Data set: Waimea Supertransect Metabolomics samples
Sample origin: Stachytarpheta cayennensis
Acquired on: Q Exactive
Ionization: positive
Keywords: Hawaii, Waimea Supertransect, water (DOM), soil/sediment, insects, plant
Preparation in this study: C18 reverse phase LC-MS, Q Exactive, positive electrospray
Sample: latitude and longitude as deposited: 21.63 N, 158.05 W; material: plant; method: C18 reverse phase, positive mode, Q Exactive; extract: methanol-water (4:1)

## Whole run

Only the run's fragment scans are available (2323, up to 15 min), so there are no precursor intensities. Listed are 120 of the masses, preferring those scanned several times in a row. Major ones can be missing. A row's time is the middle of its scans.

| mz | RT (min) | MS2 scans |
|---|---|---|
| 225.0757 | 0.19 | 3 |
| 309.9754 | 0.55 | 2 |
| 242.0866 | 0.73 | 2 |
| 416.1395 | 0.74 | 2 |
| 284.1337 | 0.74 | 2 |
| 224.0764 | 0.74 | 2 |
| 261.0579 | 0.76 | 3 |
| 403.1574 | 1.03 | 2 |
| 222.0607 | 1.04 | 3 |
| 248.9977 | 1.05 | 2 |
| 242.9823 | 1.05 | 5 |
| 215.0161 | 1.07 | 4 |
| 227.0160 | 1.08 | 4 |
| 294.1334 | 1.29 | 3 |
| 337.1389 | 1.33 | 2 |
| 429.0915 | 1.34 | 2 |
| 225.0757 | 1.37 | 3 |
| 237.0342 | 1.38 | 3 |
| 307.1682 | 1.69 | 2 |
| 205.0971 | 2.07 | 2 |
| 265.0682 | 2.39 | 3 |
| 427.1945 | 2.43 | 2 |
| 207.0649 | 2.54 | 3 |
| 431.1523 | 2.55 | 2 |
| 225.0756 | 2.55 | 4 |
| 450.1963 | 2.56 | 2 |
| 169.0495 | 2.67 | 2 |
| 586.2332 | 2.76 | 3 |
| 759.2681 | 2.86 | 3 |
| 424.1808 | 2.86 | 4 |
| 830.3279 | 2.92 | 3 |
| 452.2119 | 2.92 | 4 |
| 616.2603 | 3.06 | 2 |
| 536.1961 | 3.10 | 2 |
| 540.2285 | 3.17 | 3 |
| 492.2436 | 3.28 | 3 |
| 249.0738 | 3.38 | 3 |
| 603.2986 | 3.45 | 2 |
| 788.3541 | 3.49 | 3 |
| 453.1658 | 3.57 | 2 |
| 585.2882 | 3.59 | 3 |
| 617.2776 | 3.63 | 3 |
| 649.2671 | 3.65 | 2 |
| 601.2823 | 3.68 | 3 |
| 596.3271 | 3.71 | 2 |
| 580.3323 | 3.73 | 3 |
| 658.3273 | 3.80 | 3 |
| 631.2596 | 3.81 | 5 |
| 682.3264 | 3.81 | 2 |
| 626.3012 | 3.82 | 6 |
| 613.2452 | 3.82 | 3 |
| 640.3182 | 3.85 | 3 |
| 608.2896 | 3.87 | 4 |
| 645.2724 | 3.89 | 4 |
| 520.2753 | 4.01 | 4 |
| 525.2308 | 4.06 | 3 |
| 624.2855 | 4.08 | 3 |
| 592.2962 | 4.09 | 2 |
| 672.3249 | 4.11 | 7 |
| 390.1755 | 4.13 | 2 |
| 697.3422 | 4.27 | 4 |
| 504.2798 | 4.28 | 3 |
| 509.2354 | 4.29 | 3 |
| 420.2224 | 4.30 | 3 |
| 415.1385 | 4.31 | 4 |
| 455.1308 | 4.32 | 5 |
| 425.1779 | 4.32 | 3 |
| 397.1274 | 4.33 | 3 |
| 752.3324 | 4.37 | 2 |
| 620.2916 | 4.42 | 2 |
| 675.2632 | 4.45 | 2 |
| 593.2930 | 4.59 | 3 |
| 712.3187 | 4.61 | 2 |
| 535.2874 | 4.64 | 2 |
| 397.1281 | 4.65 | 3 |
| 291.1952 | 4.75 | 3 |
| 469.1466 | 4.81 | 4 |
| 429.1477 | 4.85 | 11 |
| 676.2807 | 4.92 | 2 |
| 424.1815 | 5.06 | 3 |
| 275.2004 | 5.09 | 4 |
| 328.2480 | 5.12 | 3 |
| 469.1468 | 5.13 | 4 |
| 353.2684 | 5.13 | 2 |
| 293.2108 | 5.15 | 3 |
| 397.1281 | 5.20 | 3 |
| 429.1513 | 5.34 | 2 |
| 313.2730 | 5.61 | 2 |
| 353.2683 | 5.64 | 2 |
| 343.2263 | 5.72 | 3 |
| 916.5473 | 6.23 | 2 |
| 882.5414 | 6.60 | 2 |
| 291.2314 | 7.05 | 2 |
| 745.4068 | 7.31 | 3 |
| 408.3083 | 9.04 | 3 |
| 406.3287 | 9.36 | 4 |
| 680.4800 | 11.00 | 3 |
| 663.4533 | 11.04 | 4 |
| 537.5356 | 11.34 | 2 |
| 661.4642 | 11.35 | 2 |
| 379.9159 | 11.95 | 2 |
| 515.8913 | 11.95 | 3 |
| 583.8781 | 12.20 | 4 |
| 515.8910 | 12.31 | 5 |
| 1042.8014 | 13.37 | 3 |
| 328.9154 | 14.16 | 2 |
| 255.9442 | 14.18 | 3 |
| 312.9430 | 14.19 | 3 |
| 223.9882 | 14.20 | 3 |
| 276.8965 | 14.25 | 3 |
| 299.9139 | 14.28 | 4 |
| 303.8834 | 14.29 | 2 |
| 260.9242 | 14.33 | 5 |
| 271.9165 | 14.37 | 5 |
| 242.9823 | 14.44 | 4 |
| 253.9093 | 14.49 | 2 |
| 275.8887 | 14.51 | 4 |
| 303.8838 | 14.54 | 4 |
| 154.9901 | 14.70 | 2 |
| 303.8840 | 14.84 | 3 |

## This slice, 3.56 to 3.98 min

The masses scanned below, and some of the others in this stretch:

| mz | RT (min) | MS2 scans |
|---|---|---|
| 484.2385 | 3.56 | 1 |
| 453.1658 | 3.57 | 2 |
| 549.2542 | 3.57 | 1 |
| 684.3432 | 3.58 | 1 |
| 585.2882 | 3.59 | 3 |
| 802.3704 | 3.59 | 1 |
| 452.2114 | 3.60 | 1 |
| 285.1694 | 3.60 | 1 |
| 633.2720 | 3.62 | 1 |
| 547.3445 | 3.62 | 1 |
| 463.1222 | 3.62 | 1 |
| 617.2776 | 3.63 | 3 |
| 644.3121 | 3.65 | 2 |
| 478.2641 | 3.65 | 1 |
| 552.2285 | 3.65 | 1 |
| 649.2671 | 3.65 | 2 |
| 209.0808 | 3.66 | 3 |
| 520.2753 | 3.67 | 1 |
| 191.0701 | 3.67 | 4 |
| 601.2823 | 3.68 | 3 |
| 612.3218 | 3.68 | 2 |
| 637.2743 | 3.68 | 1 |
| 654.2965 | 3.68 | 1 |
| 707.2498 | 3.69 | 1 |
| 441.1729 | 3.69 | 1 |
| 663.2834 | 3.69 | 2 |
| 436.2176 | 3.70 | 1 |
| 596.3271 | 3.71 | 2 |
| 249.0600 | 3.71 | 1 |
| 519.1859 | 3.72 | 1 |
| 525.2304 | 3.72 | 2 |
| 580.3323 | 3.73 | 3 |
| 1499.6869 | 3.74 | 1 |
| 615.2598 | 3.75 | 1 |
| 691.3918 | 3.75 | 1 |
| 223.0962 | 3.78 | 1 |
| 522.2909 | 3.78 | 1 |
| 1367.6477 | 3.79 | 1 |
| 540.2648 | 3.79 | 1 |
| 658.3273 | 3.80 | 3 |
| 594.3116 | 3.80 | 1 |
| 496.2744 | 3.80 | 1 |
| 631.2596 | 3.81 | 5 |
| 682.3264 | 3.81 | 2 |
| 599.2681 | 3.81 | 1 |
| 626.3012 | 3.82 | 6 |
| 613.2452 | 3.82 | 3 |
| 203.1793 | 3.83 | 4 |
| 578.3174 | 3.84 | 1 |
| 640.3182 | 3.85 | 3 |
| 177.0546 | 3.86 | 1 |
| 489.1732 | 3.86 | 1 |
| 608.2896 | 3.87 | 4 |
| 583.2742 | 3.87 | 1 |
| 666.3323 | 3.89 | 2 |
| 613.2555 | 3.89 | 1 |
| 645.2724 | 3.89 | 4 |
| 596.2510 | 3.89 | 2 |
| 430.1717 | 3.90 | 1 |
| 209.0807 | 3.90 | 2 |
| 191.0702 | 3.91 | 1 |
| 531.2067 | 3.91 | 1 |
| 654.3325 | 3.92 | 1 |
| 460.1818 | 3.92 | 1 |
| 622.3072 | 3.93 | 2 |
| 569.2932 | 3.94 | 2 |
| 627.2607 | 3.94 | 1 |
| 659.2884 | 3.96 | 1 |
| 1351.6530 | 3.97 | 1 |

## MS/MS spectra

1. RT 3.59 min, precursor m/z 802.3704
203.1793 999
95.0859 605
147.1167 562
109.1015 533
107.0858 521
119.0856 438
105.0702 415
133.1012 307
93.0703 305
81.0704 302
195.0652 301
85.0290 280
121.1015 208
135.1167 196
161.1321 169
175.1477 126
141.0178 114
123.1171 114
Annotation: By mass alone: 147.1167 C11H15+, 135.1167 C10H15+, 133.1012 C10H13+, 123.1171 C9H15+, 121.1015 C9H13+, 119.0856 C9H11+, 109.1015 C8H13+, 107.0858 C8H11+, 105.0702 C8H9+, 95.0859 C7H11+, 93.0703 C7H9+, 81.0704 C6H9+.

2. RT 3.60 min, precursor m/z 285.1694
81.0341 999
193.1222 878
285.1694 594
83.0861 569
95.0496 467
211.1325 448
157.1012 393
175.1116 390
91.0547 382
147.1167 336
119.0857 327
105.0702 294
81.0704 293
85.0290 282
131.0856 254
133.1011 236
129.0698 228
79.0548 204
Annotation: Likely formula C15H24O5 ([M+H]+, ion C15H25O5+). Likely class: Fatty Acyls.
Possible structures for C15H24O5 [M+H]+ (probability): 11% O=C(CCCCCCCc1ccco1)OCC(O)CO (in silico); 10% CCC=CCC1C(=O)CCC1CC(=O)OCC(O)CO; 79% none of these
Annotated peaks: 285.1694 = precursor; 211.1325 = C12H19O3+ loss of C3H6O2; 193.1222 = C12H17O2+ loss of C3H8O3; 175.1116 = C12H15O+; 157.1012 = C12H13+; 147.1167 = C11H15+; 133.1011 = C10H13+; 131.0856 = C10H11+; 129.0698 = C10H9+; 119.0857 = C9H11+; 105.0702 = C8H9+; 95.0496 = C6H7O+; 91.0547 = C7H7+; 85.0290 = C4H5O2+; 83.0861 = C6H11+; 81.0704 = C6H9+; 81.0341 = C5H5O+; 79.0548 = C6H7+

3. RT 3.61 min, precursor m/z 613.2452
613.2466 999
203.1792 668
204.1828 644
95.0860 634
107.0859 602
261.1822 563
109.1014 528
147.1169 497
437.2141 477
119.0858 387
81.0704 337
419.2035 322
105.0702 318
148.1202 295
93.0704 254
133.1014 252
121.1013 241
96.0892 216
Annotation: Likely formula C27H42O14 ([M+Na]+, ion C27H42NaO14+). This scan alone may not settle the call.
Annotated peaks: 613.2466 = precursor; 437.2141 = C21H34NaO8+; 419.2035 = C21H32NaO7+; 261.1822 = C15H26NaO2+; 203.1792 = C15H23+; 147.1169 = C11H15+; 133.1014 = C10H13+; 121.1013 = C9H13+; 119.0858 = C9H11+; 109.1014 = C8H13+; 107.0859 = C8H11+; 105.0702 = C8H9+; 95.0860 = C7H11+; 93.0704 = C7H9+; 81.0704 = C6H9+

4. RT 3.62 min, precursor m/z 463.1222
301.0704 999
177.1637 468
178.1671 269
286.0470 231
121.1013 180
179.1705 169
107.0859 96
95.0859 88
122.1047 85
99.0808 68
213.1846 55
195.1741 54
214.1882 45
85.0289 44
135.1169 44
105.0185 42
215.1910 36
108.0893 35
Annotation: Likely metal adduct ion.

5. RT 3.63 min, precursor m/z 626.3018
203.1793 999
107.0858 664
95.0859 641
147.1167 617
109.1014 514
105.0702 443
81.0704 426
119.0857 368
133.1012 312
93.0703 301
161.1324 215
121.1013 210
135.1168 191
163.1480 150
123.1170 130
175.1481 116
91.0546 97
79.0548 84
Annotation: Likely formula C27H44O15 ([M+NH4]+, ion C27H48NO15+).
Annotated peaks: 203.1793 = C15H23+; 175.1481 = C13H19+; 163.1480 = C12H19+; 161.1324 = C12H17+; 147.1167 = C11H15+; 135.1168 = C10H15+; 133.1012 = C10H13+; 123.1170 = C9H15+; 121.1013 = C9H13+; 119.0857 = C9H11+; 109.1014 = C8H13+; 107.0858 = C8H11+; 105.0702 = C8H9+; 95.0859 = C7H11+; 93.0703 = C7H9+; 91.0546 = C7H7+; 81.0704 = C6H9+; 79.0548 = C6H7+

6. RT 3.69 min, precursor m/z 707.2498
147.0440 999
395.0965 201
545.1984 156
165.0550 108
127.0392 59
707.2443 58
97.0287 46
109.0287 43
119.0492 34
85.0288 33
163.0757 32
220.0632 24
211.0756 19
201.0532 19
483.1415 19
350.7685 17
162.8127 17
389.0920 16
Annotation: Tentative composition C32H44NaO16+. This scan alone may not settle the call.
Annotated peaks: 545.1984 = C26H34NaO11+; 395.0965 = C18H19O10+; 165.0550 = C9H9O3+; 147.0440 = C9H7O2+; 127.0392 = C6H7O3+; 109.0287 = C6H5O2+; 97.0287 = C5H5O2+

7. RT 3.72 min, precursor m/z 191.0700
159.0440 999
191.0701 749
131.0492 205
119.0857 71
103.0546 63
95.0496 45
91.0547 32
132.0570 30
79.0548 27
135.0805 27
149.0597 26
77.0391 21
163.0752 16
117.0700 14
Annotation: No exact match. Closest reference: Sinapyl alcohol, COc1cc(C=CCO)cc(OC)c1O ([M+H-H2O]+ 193.0859), shifted by -2.0157 (-H2). Ion formula C11H11O3+. The formula is firmer than the structure.
Annotated peaks: 191.0701 = precursor; 163.0752 = C10H11O2+ loss of CO; 159.0440 = C10H7O2+ loss of CH4O; 149.0597 = C9H9O2+ loss of C2H2O; 135.0805 = C9H11O+ loss of C2O2; 131.0492 = C9H7O+ loss of C2H4O2; 119.0857 = C9H11+ loss of C2O3; 117.0700 = C9H9+ loss of C2H2O3; 103.0546 = C8H7+ loss of C3H4O3; 95.0496 = C6H7O+ loss of C5H4O2; 91.0547 = C7H7+; 79.0548 = C6H7+; 77.0391 = C6H5+

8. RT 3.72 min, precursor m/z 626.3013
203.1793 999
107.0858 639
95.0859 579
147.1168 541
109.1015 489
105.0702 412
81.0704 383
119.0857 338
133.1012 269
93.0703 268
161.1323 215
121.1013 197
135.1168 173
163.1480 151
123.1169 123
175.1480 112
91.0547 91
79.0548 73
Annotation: Likely formula C27H44O15 ([M+NH4]+, ion C27H48NO15+).
Annotated peaks: 203.1793 = C15H23+; 175.1480 = C13H19+; 163.1480 = C12H19+; 161.1323 = C12H17+; 147.1168 = C11H15+; 135.1168 = C10H15+; 133.1012 = C10H13+; 123.1169 = C9H15+; 121.1013 = C9H13+; 119.0857 = C9H11+; 109.1015 = C8H13+; 107.0858 = C8H11+; 105.0702 = C8H9+; 95.0859 = C7H11+; 93.0703 = C7H9+; 91.0547 = C7H7+; 81.0704 = C6H9+; 79.0548 = C6H7+

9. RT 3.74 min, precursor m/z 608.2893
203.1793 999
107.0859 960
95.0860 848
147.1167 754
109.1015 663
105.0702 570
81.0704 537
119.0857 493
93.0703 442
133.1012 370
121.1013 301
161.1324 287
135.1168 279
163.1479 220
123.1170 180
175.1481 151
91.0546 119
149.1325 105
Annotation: Elutes with scan 3, and the two masses fit one molecule, C27H42O14, as [M+Na]+ there and [M+NH4]+ here. The ion is then C27H46NO14+.
Annotated peaks: 203.1793 = C15H23+; 175.1481 = C13H19+; 163.1479 = C12H19+; 161.1324 = C12H17+; 149.1325 = C11H17+; 147.1167 = C11H15+; 135.1168 = C10H15+; 133.1012 = C10H13+; 123.1170 = C9H15+; 121.1013 = C9H13+; 119.0857 = C9H11+; 109.1015 = C8H13+; 107.0859 = C8H11+; 105.0702 = C8H9+; 95.0860 = C7H11+; 93.0703 = C7H9+; 91.0546 = C7H7+; 81.0704 = C6H9+

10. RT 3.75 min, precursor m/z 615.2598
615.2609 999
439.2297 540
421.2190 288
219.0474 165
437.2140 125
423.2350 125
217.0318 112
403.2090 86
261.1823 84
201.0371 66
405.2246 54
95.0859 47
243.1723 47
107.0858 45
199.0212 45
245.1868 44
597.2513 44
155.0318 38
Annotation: Tentative composition C27H44NaO14+. Another ion of the same compound would help confirm this.
Annotated peaks: 615.2609 = precursor; 597.2513 = C27H42NaO13+ loss of H2O; 439.2297 = C21H36NaO8+; 437.2140 = C21H34NaO8+; 423.2350 = C21H36NaO7+; 421.2190 = C21H34NaO7+; 405.2246 = C21H34NaO6+; 403.2090 = C21H32NaO6+; 261.1823 = C15H26NaO2+; 243.1723 = C15H24NaO+; 219.0474 = C6H12NaO7+; 217.0318 = C6H10NaO7+; 201.0371 = C6H10NaO6+; 199.0212 = C6H8NaO6+; 155.0318 = C5H8NaO4+; 107.0858 = C8H11+; 95.0859 = C7H11+

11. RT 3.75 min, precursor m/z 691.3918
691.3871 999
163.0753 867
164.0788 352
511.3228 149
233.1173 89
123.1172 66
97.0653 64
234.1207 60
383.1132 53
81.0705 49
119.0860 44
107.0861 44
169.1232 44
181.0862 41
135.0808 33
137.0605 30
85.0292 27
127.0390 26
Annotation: By mass alone: 123.1172 C9H15+, 119.0860 C9H11+, 97.0653 C6H9O+.

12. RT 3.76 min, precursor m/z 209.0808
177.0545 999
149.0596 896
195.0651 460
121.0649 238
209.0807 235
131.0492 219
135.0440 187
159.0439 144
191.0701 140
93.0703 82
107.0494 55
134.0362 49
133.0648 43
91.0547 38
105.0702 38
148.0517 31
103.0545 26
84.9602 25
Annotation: Ion formula C11H13O4+; adduct and structure open.
Annotated peaks: 209.0807 = precursor; 195.0651 = C10H11O4+ loss of CH2; 191.0701 = C11H11O3+ loss of H2O; 177.0545 = C10H9O3+ loss of CH4O; 159.0439 = C10H7O2+; 149.0596 = C9H9O2+ loss of C2H4O2; 135.0440 = C8H7O2+ loss of C3H6O2; 133.0648 = C9H9O+ loss of C2H4O3; 131.0492 = C9H7O+ loss of C2H6O3; 121.0649 = C8H9O+ loss of C3H4O3; 107.0494 = C7H7O+; 93.0703 = C7H9+

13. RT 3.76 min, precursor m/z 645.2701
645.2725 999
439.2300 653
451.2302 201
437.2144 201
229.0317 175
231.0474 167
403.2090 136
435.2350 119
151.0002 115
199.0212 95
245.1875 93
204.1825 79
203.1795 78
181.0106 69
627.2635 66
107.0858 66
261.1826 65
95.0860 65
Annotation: Tentative composition C28H46NaO15+. This scan alone may not settle the call.
Annotated peaks: 645.2725 = precursor; 627.2635 = C28H44NaO14+ loss of H2O; 451.2302 = C22H36NaO8+; 439.2300 = C21H36NaO8+; 437.2144 = C21H34NaO8+; 435.2350 = C22H36NaO7+; 403.2090 = C21H32NaO6+; 261.1826 = C15H26NaO2+; 245.1875 = C15H26NaO+; 231.0474 = C7H12NaO7+; 229.0317 = C7H10NaO7+; 203.1795 = C15H23+; 199.0212 = C6H8NaO6+; 181.0106 = C6H6NaO5+; 151.0002 = C5H4NaO4+; 107.0858 = C8H11+; 95.0860 = C7H11+

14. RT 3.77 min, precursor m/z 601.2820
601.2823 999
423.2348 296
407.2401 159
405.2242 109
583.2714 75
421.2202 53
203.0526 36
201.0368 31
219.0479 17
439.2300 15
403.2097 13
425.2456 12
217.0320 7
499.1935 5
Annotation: Likely formula C27H46O13 ([M+Na]+, ion C27H46NaO13+).
Annotated peaks: 601.2823 = precursor; 583.2714 = C27H44NaO12+ loss of H2O; 439.2300 = C21H36NaO8+; 423.2348 = C21H36NaO7+; 421.2202 = C21H34NaO7+; 407.2401 = C21H36NaO6+; 405.2242 = C21H34NaO6+; 403.2097 = C21H32NaO6+; 219.0479 = C6H12NaO7+; 203.0526 = C6H12NaO6+; 201.0368 = C6H10NaO6+

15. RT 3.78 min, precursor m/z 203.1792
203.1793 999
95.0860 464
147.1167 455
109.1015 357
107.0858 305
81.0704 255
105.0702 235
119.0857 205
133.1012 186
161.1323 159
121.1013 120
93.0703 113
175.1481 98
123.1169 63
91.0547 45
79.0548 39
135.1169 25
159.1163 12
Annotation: Ion formula C15H23+; adduct and structure open.
Annotated peaks: 203.1793 = precursor; 175.1481 = C13H19+ loss of C2H4; 161.1323 = C12H17+ loss of C3H6; 147.1167 = C11H15+ loss of C4H8; 135.1169 = C10H15+ loss of C5H8; 133.1012 = C10H13+ loss of C5H10; 123.1169 = C9H15+ loss of C6H8; 121.1013 = C9H13+ loss of C6H10; 119.0857 = C9H11+ loss of C6H12; 109.1015 = C8H13+ loss of C7H10; 107.0858 = C8H11+ loss of C7H12; 105.0702 = C8H9+ loss of C7H14; 95.0860 = C7H11+; 93.0703 = C7H9+; 91.0547 = C7H7+; 81.0704 = C6H9+; 79.0548 = C6H7+

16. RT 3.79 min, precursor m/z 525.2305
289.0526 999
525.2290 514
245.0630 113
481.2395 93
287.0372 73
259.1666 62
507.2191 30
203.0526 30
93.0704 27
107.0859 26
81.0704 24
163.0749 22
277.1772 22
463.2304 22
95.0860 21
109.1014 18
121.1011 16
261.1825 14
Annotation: Likely formula C24H38O11 ([M+Na]+, ion C24H38NaO11+).
Annotated peaks: 525.2290 = precursor; 289.0526 = C9H14NaO9+; 287.0372 = C9H12NaO9+; 259.1666 = C15H24NaO2+; 245.0630 = C8H14NaO7+

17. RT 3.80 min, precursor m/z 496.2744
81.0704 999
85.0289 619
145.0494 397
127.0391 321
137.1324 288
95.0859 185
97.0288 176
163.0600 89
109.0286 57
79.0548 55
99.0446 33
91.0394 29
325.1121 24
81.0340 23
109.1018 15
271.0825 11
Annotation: [M+NH4]+ of C22H38O11; a weak lead is Jasminoside N, CC(C)=CCCC(C)=CCOC1OC(COC2OC(CO)C(O)C(O)C2O)C(O)C(O)C1O or something close to it. Likely class: Prenol lipids.
Possible structures for C22H38O11 [M+NH4]+ (probability): 12% Jasminoside N, CC(C)=CCCC(C)=CCOC1OC(COC2OC(CO)C(O)C(O)C2O)C(O)C(O)C1O; 9% C=CC(C)(CCC=C(C)C)OC1OC(CO)C(OC2OC(CO)C(O)C(O)C2O)C(O)C1O; 6% CC(C)=CCCC(C)=CCOC1OC(CO)C(OC2OC(CO)C(O)C(O)C2O)C(O)C1O; 3% C=CC(C)(CCC=C(C)C)OC1OC(COC2OC(CO)C(O)C(O)C2O)C(O)C(O)C1O (in silico); 70% none of these
Annotated peaks: 163.0600 = C6H11O5+; 145.0494 = C6H9O4+; 137.1324 = C10H17+; 127.0391 = C6H7O3+; 109.0286 = C6H5O2+; 97.0288 = C5H5O2+; 95.0859 = C7H11+; 85.0289 = C4H5O2+; 81.0704 = C6H9+; 79.0548 = C6H7+

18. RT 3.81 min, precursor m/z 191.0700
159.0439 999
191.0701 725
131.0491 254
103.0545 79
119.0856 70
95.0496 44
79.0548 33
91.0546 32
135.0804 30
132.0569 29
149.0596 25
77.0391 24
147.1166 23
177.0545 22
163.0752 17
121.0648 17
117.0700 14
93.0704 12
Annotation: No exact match. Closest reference: Sinapyl alcohol, COc1cc(C=CCO)cc(OC)c1O ([M+H-H2O]+ 193.0859), shifted by -2.0157 (-H2). Ion formula C11H11O3+. The link is tentative.
Annotated peaks: 191.0701 = precursor; 163.0752 = C10H11O2+ loss of CO; 159.0439 = C10H7O2+ loss of CH4O; 149.0596 = C9H9O2+ loss of C2H2O; 135.0804 = C9H11O+ loss of C2O2; 131.0491 = C9H7O+ loss of C2H4O2; 119.0856 = C9H11+ loss of C2O3; 117.0700 = C9H9+ loss of C2H2O3; 103.0545 = C8H7+ loss of C3H4O3; 95.0496 = C6H7O+ loss of C5H4O2; 93.0704 = C7H9+ loss of C4H2O3; 91.0546 = C7H7+; 79.0548 = C6H7+; 77.0391 = C6H5+

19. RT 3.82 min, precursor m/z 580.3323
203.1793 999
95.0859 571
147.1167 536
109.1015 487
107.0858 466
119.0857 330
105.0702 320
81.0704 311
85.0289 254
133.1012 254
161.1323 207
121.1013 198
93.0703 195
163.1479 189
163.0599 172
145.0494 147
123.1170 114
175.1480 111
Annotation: Likely formula C27H46O12 ([M+NH4]+, ion C27H50NO12+). Likely class: Prenol lipids.
Annotated peaks: 203.1793 = C15H23+; 175.1480 = C13H19+; 163.1479 = C12H19+; 163.0599 = C6H11O5+; 161.1323 = C12H17+; 147.1167 = C11H15+; 145.0494 = C6H9O4+; 133.1012 = C10H13+; 123.1170 = C9H15+; 121.1013 = C9H13+; 119.0857 = C9H11+; 109.1015 = C8H13+; 107.0858 = C8H11+; 105.0702 = C8H9+; 95.0859 = C7H11+; 93.0703 = C7H9+; 85.0289 = C4H5O2+; 81.0704 = C6H9+

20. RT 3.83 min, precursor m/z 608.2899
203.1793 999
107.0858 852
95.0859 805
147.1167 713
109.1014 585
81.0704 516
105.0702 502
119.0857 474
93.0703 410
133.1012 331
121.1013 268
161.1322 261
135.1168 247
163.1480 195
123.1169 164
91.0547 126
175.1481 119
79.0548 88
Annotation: This mass peaks at the same time as that of scan 3, and together they fit one molecule, C27H42O14, as [M+Na]+ there and [M+NH4]+ here. That would make the ion C27H46NO14+.
Annotated peaks: 203.1793 = C15H23+; 175.1481 = C13H19+; 163.1480 = C12H19+; 161.1322 = C12H17+; 147.1167 = C11H15+; 135.1168 = C10H15+; 133.1012 = C10H13+; 123.1169 = C9H15+; 121.1013 = C9H13+; 119.0857 = C9H11+; 109.1014 = C8H13+; 107.0858 = C8H11+; 105.0702 = C8H9+; 95.0859 = C7H11+; 93.0703 = C7H9+; 91.0547 = C7H7+; 81.0704 = C6H9+; 79.0548 = C6H7+

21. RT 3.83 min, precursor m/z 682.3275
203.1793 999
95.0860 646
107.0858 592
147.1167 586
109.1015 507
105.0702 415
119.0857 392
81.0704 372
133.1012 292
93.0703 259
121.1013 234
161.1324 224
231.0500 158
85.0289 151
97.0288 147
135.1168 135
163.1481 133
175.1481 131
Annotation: Likely formula C30H48O16 ([M+NH4]+, ion C30H52NO16+).
Annotated peaks: 231.0500 = C9H11O7+; 203.1793 = C15H23+; 175.1481 = C13H19+; 163.1481 = C12H19+; 161.1324 = C12H17+; 147.1167 = C11H15+; 135.1168 = C10H15+; 133.1012 = C10H13+; 121.1013 = C9H13+; 119.0857 = C9H11+; 109.1015 = C8H13+; 107.0858 = C8H11+; 105.0702 = C8H9+; 97.0288 = C5H5O2+; 95.0860 = C7H11+; 93.0703 = C7H9+; 85.0289 = C4H5O2+; 81.0704 = C6H9+

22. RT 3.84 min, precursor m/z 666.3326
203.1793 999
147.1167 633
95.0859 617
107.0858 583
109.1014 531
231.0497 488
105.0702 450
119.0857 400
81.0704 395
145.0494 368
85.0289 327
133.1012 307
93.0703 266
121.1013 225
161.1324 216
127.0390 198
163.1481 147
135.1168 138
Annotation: Likely formula C30H48O15 ([M+NH4]+, ion C30H52NO15+).
Annotated peaks: 231.0497 = C9H11O7+; 203.1793 = C15H23+; 163.1481 = C12H19+; 161.1324 = C12H17+; 147.1167 = C11H15+; 145.0494 = C6H9O4+; 135.1168 = C10H15+; 133.1012 = C10H13+; 127.0390 = C6H7O3+; 121.1013 = C9H13+; 119.0857 = C9H11+; 109.1014 = C8H13+; 107.0858 = C8H11+; 105.0702 = C8H9+; 95.0859 = C7H11+; 93.0703 = C7H9+; 85.0289 = C4H5O2+; 81.0704 = C6H9+

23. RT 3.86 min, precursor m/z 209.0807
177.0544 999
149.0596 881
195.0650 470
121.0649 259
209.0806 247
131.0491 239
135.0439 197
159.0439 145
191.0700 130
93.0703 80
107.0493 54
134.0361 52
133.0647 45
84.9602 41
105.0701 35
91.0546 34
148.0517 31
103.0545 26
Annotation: Ion formula C11H13O4+; adduct and structure open.
Annotated peaks: 209.0806 = precursor; 195.0650 = C10H11O4+ loss of CH2; 191.0700 = C11H11O3+ loss of H2O; 177.0544 = C10H9O3+ loss of CH4O; 159.0439 = C10H7O2+; 149.0596 = C9H9O2+ loss of C2H4O2; 135.0439 = C8H7O2+ loss of C3H6O2; 133.0647 = C9H9O+ loss of C2H4O3; 131.0491 = C9H7O+ loss of C2H6O3; 121.0649 = C8H9O+ loss of C3H4O3; 107.0493 = C7H7O+; 93.0703 = C7H9+

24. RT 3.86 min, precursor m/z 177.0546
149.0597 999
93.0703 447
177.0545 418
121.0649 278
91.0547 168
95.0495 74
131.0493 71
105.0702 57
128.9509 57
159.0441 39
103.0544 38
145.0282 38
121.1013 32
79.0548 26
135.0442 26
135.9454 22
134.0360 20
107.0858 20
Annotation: Ion formula C10H9O3+; adduct and structure open. Likely class: Benzofurans.
Annotated peaks: 177.0545 = precursor; 149.0597 = C9H9O2+ loss of CO; 131.0493 = C9H7O+ loss of CH2O2; 121.0649 = C8H9O+ loss of C2O2; 105.0702 = C8H9+ loss of C2O3; 95.0495 = C6H7O+ loss of C4H2O2; 93.0703 = C7H9+ loss of C3O3; 91.0547 = C7H7+ loss of C3H2O3

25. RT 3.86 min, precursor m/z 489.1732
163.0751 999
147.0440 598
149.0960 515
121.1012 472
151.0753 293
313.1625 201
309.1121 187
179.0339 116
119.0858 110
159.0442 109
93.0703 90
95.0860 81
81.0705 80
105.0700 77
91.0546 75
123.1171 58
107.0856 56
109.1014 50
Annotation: Tentative composition C25H29O10+.
Annotated peaks: 309.1121 = C19H17O4+; 179.0339 = C9H7O4+; 163.0751 = C10H11O2+; 159.0442 = C10H7O2+; 151.0753 = C9H11O2+; 149.0960 = C10H13O+; 147.0440 = C9H7O2+; 123.1171 = C9H15+; 121.1012 = C9H13+; 119.0858 = C9H11+; 109.1014 = C8H13+; 107.0856 = C8H11+; 105.0700 = C8H9+; 95.0860 = C7H11+; 93.0703 = C7H9+; 91.0546 = C7H7+; 81.0705 = C6H9+

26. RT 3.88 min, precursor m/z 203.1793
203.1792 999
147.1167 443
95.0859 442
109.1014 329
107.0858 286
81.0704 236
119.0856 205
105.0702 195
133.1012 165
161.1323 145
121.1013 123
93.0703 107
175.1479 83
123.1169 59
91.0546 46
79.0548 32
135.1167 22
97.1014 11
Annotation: Ion formula C15H23+; adduct and structure open.
Annotated peaks: 203.1792 = precursor; 175.1479 = C13H19+ loss of C2H4; 161.1323 = C12H17+ loss of C3H6; 147.1167 = C11H15+ loss of C4H8; 135.1167 = C10H15+ loss of C5H8; 133.1012 = C10H13+ loss of C5H10; 123.1169 = C9H15+ loss of C6H8; 121.1013 = C9H13+ loss of C6H10; 119.0856 = C9H11+ loss of C6H12; 109.1014 = C8H13+ loss of C7H10; 107.0858 = C8H11+ loss of C7H12; 105.0702 = C8H9+ loss of C7H14; 95.0859 = C7H11+; 93.0703 = C7H9+; 91.0546 = C7H7+; 81.0704 = C6H9+; 79.0548 = C6H7+

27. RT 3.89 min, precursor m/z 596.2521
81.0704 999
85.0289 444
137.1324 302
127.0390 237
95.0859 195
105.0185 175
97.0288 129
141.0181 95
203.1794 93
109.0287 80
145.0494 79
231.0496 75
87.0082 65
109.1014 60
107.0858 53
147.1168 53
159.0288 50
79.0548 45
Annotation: Likely formula C25H38O15 ([M+NH4]+, ion C25H42NO15+).
Annotated peaks: 231.0496 = C9H11O7+; 203.1794 = C15H23+; 159.0288 = C6H7O5+; 147.1168 = C11H15+; 145.0494 = C6H9O4+; 141.0181 = C6H5O4+; 137.1324 = C10H17+; 127.0390 = C6H7O3+; 109.1014 = C8H13+; 109.0287 = C6H5O2+; 107.0858 = C8H11+; 105.0185 = C3H5O4+; 97.0288 = C5H5O2+; 95.0859 = C7H11+; 87.0082 = C3H3O3+; 85.0289 = C4H5O2+; 81.0704 = C6H9+; 79.0548 = C6H7+

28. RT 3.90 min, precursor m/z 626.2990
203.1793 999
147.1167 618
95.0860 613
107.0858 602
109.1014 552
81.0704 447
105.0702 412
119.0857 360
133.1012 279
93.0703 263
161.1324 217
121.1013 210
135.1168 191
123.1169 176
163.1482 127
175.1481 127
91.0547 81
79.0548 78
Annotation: Likely formula C27H44O15 ([M+NH4]+, ion C27H48NO15+).
Annotated peaks: 203.1793 = C15H23+; 175.1481 = C13H19+; 163.1482 = C12H19+; 161.1324 = C12H17+; 147.1167 = C11H15+; 135.1168 = C10H15+; 133.1012 = C10H13+; 123.1169 = C9H15+; 121.1013 = C9H13+; 119.0857 = C9H11+; 109.1014 = C8H13+; 107.0858 = C8H11+; 105.0702 = C8H9+; 95.0860 = C7H11+; 93.0703 = C7H9+; 91.0547 = C7H7+; 81.0704 = C6H9+; 79.0548 = C6H7+

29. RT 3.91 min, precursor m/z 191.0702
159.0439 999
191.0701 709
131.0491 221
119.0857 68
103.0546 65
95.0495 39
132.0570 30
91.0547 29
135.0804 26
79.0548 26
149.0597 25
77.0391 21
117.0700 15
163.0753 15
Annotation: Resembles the [M+H-H2O]+ spectrum of Sinapyl alcohol (COc1cc(C=CCO)cc(OC)c1O, m/z 193.0859); the precursor differs by -H2. That gives C11H11O3+. The scaffold is a hypothesis.
Annotated peaks: 191.0701 = precursor; 163.0753 = C10H11O2+ loss of CO; 159.0439 = C10H7O2+ loss of CH4O; 149.0597 = C9H9O2+ loss of C2H2O; 135.0804 = C9H11O+ loss of C2O2; 131.0491 = C9H7O+ loss of C2H4O2; 119.0857 = C9H11+ loss of C2O3; 117.0700 = C9H9+ loss of C2H2O3; 103.0546 = C8H7+ loss of C3H4O3; 95.0495 = C6H7O+ loss of C5H4O2; 91.0547 = C7H7+; 79.0548 = C6H7+; 77.0391 = C6H5+

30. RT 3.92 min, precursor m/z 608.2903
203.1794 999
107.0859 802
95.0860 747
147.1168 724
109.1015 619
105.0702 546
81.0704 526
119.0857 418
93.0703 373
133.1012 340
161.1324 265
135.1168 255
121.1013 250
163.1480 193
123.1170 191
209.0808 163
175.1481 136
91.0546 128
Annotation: This mass peaks at the same time as that of scan 3, and together they fit one molecule, C27H42O14, as [M+Na]+ there and [M+NH4]+ here. So this ion is probably C27H46NO14+.
Annotated peaks: 209.0808 = C11H13O4+; 203.1794 = C15H23+; 175.1481 = C13H19+; 163.1480 = C12H19+; 161.1324 = C12H17+; 147.1168 = C11H15+; 135.1168 = C10H15+; 133.1012 = C10H13+; 123.1170 = C9H15+; 121.1013 = C9H13+; 119.0857 = C9H11+; 109.1015 = C8H13+; 107.0859 = C8H11+; 105.0702 = C8H9+; 95.0860 = C7H11+; 93.0703 = C7H9+; 91.0546 = C7H7+; 81.0704 = C6H9+

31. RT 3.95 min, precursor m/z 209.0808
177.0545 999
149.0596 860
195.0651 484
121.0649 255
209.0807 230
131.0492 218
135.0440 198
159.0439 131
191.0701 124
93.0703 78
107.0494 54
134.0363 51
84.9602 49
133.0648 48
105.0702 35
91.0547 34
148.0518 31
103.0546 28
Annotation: Ion formula C11H13O4+; adduct and structure open.
Annotated peaks: 209.0807 = precursor; 195.0651 = C10H11O4+ loss of CH2; 191.0701 = C11H11O3+ loss of H2O; 177.0545 = C10H9O3+ loss of CH4O; 159.0439 = C10H7O2+; 149.0596 = C9H9O2+ loss of C2H4O2; 135.0440 = C8H7O2+ loss of C3H6O2; 133.0648 = C9H9O+ loss of C2H4O3; 131.0492 = C9H7O+ loss of C2H6O3; 121.0649 = C8H9O+ loss of C3H4O3; 107.0494 = C7H7O+; 93.0703 = C7H9+

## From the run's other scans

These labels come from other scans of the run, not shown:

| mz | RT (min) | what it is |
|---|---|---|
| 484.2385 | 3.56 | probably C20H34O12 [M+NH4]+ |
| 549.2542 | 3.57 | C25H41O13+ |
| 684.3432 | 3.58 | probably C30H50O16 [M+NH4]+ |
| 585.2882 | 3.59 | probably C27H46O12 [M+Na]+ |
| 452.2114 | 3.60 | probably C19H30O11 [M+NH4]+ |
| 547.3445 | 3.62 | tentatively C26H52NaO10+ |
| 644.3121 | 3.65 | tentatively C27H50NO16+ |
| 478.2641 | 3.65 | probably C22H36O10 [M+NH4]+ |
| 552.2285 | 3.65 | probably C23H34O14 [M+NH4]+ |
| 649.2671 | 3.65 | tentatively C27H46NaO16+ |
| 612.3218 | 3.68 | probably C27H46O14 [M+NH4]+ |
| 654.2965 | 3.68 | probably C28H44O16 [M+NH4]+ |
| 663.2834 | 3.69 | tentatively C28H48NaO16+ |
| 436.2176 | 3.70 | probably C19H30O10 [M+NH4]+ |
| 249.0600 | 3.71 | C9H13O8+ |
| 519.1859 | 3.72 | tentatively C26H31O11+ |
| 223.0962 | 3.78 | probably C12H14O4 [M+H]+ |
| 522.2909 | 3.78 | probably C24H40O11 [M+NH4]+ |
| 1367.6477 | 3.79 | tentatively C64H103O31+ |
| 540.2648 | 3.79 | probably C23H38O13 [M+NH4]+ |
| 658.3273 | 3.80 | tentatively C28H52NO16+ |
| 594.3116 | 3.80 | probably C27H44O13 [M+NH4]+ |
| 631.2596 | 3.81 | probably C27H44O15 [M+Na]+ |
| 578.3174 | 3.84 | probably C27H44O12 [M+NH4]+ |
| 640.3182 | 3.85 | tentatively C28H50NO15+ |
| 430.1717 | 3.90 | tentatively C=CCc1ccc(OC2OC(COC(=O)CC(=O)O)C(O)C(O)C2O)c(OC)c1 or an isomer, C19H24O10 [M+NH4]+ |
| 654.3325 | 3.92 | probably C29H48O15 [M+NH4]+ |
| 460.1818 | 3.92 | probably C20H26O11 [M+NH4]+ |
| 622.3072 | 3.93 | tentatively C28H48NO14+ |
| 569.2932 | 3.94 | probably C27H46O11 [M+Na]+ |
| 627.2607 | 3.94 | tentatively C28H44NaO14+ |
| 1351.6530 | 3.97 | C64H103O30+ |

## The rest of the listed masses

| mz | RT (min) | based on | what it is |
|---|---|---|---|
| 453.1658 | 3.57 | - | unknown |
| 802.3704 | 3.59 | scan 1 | unknown |
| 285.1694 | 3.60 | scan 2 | probably C15H24O5 [M+H]+ |
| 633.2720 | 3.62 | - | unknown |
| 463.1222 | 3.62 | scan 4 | probably a metal adduct ion |
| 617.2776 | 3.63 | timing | probably [M+Na]+ of the molecule that gives 612.3218 (C27H46O14) |
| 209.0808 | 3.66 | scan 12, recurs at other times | C11H13O4+ (perhaps background, or a peak's tail) |
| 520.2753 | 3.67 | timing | probably [M+NH4]+ of the molecule that gives 525.2304 (C24H38O11) |
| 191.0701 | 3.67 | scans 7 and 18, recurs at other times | C11H11O3+ (perhaps background, or a peak's tail) |
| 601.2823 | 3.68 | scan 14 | probably C27H46O13 [M+Na]+ |
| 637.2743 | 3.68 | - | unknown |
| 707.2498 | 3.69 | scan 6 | tentatively C32H44NaO16+ |
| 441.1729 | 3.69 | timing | probably [M+Na]+ of the molecule that gives 436.2176 (C19H30O10) |
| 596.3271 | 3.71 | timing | probably [M+NH4]+ of the molecule that gives 601.2823 (C27H46O13) |
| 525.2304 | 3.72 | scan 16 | probably C24H38O11 [M+Na]+ |
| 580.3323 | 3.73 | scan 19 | probably C27H46O12 [M+NH4]+ |
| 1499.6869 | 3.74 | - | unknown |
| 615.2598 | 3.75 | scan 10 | tentatively C27H44NaO14+ |
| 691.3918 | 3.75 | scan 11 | unknown |
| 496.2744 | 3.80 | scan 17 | tentatively Jasminoside N or an isomer, C22H38O11 [M+NH4]+ |
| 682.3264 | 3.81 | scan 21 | probably C30H48O16 [M+NH4]+ |
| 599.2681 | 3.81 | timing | probably [M+Na]+ of the molecule that gives 594.3116 (C27H44O13) |
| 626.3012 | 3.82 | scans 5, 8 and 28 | probably C27H44O15 [M+NH4]+ |
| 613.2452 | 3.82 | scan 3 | probably C27H42O14 [M+Na]+ |
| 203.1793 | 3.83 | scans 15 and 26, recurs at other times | C15H23+ (perhaps background, or a peak's tail) |
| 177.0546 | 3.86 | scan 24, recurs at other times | C10H9O3+ (perhaps background, or a peak's tail) |
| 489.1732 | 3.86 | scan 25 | tentatively C25H29O10+ |
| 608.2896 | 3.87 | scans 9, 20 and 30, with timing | probably [M+NH4]+ of the molecule that gives 613.2452 (C27H42O14) |
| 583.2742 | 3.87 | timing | probably [M+Na]+ of the molecule that gives 578.3174 (C27H44O12) |
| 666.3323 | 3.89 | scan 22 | probably C30H48O15 [M+NH4]+ |
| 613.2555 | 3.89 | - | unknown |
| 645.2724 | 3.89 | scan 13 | tentatively C28H46NaO15+ |
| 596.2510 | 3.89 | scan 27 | probably C25H38O15 [M+NH4]+ |
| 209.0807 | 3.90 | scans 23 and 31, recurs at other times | C11H13O4+ (perhaps background, or a peak's tail) |
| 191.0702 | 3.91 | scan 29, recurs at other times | C11H11O3+ (perhaps background, or a peak's tail) |
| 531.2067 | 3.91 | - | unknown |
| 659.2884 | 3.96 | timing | probably [M+Na]+ of the molecule that gives 654.3325 (C29H48O15) |

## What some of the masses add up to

- At 3.68 min, 2 masses probably come from one molecule, C27H46O13: 601.2823 [M+Na]+ and 596.3271 [M+NH4]+.
- At 3.68 min, 2 masses probably come from one molecule, C27H46O14: 612.3218 [M+NH4]+ and 617.2776 [M+Na]+.
- At 3.70 min, 2 masses probably come from one molecule, C19H30O10: 436.2176 [M+NH4]+ and 441.1729 [M+Na]+.
- At 3.72 min, 2 masses probably come from one molecule, C24H38O11: 525.2304 [M+Na]+ and 520.2753 [M+NH4]+.
- At 3.80 min, 2 masses probably come from one molecule, C27H44O13: 594.3116 [M+NH4]+ and 599.2681 [M+Na]+.
- At 3.82 min, 2 masses probably come from one molecule, C27H42O14: 613.2452 [M+Na]+ and 608.2896 [M+NH4]+.
- At 3.84 min, 2 masses probably come from one molecule, C27H44O12: 578.3174 [M+NH4]+ and 583.2742 [M+Na]+.
- At 3.92 min, 2 masses probably come from one molecule, C29H48O15: 654.3325 [M+NH4]+ and 659.2884 [M+Na]+.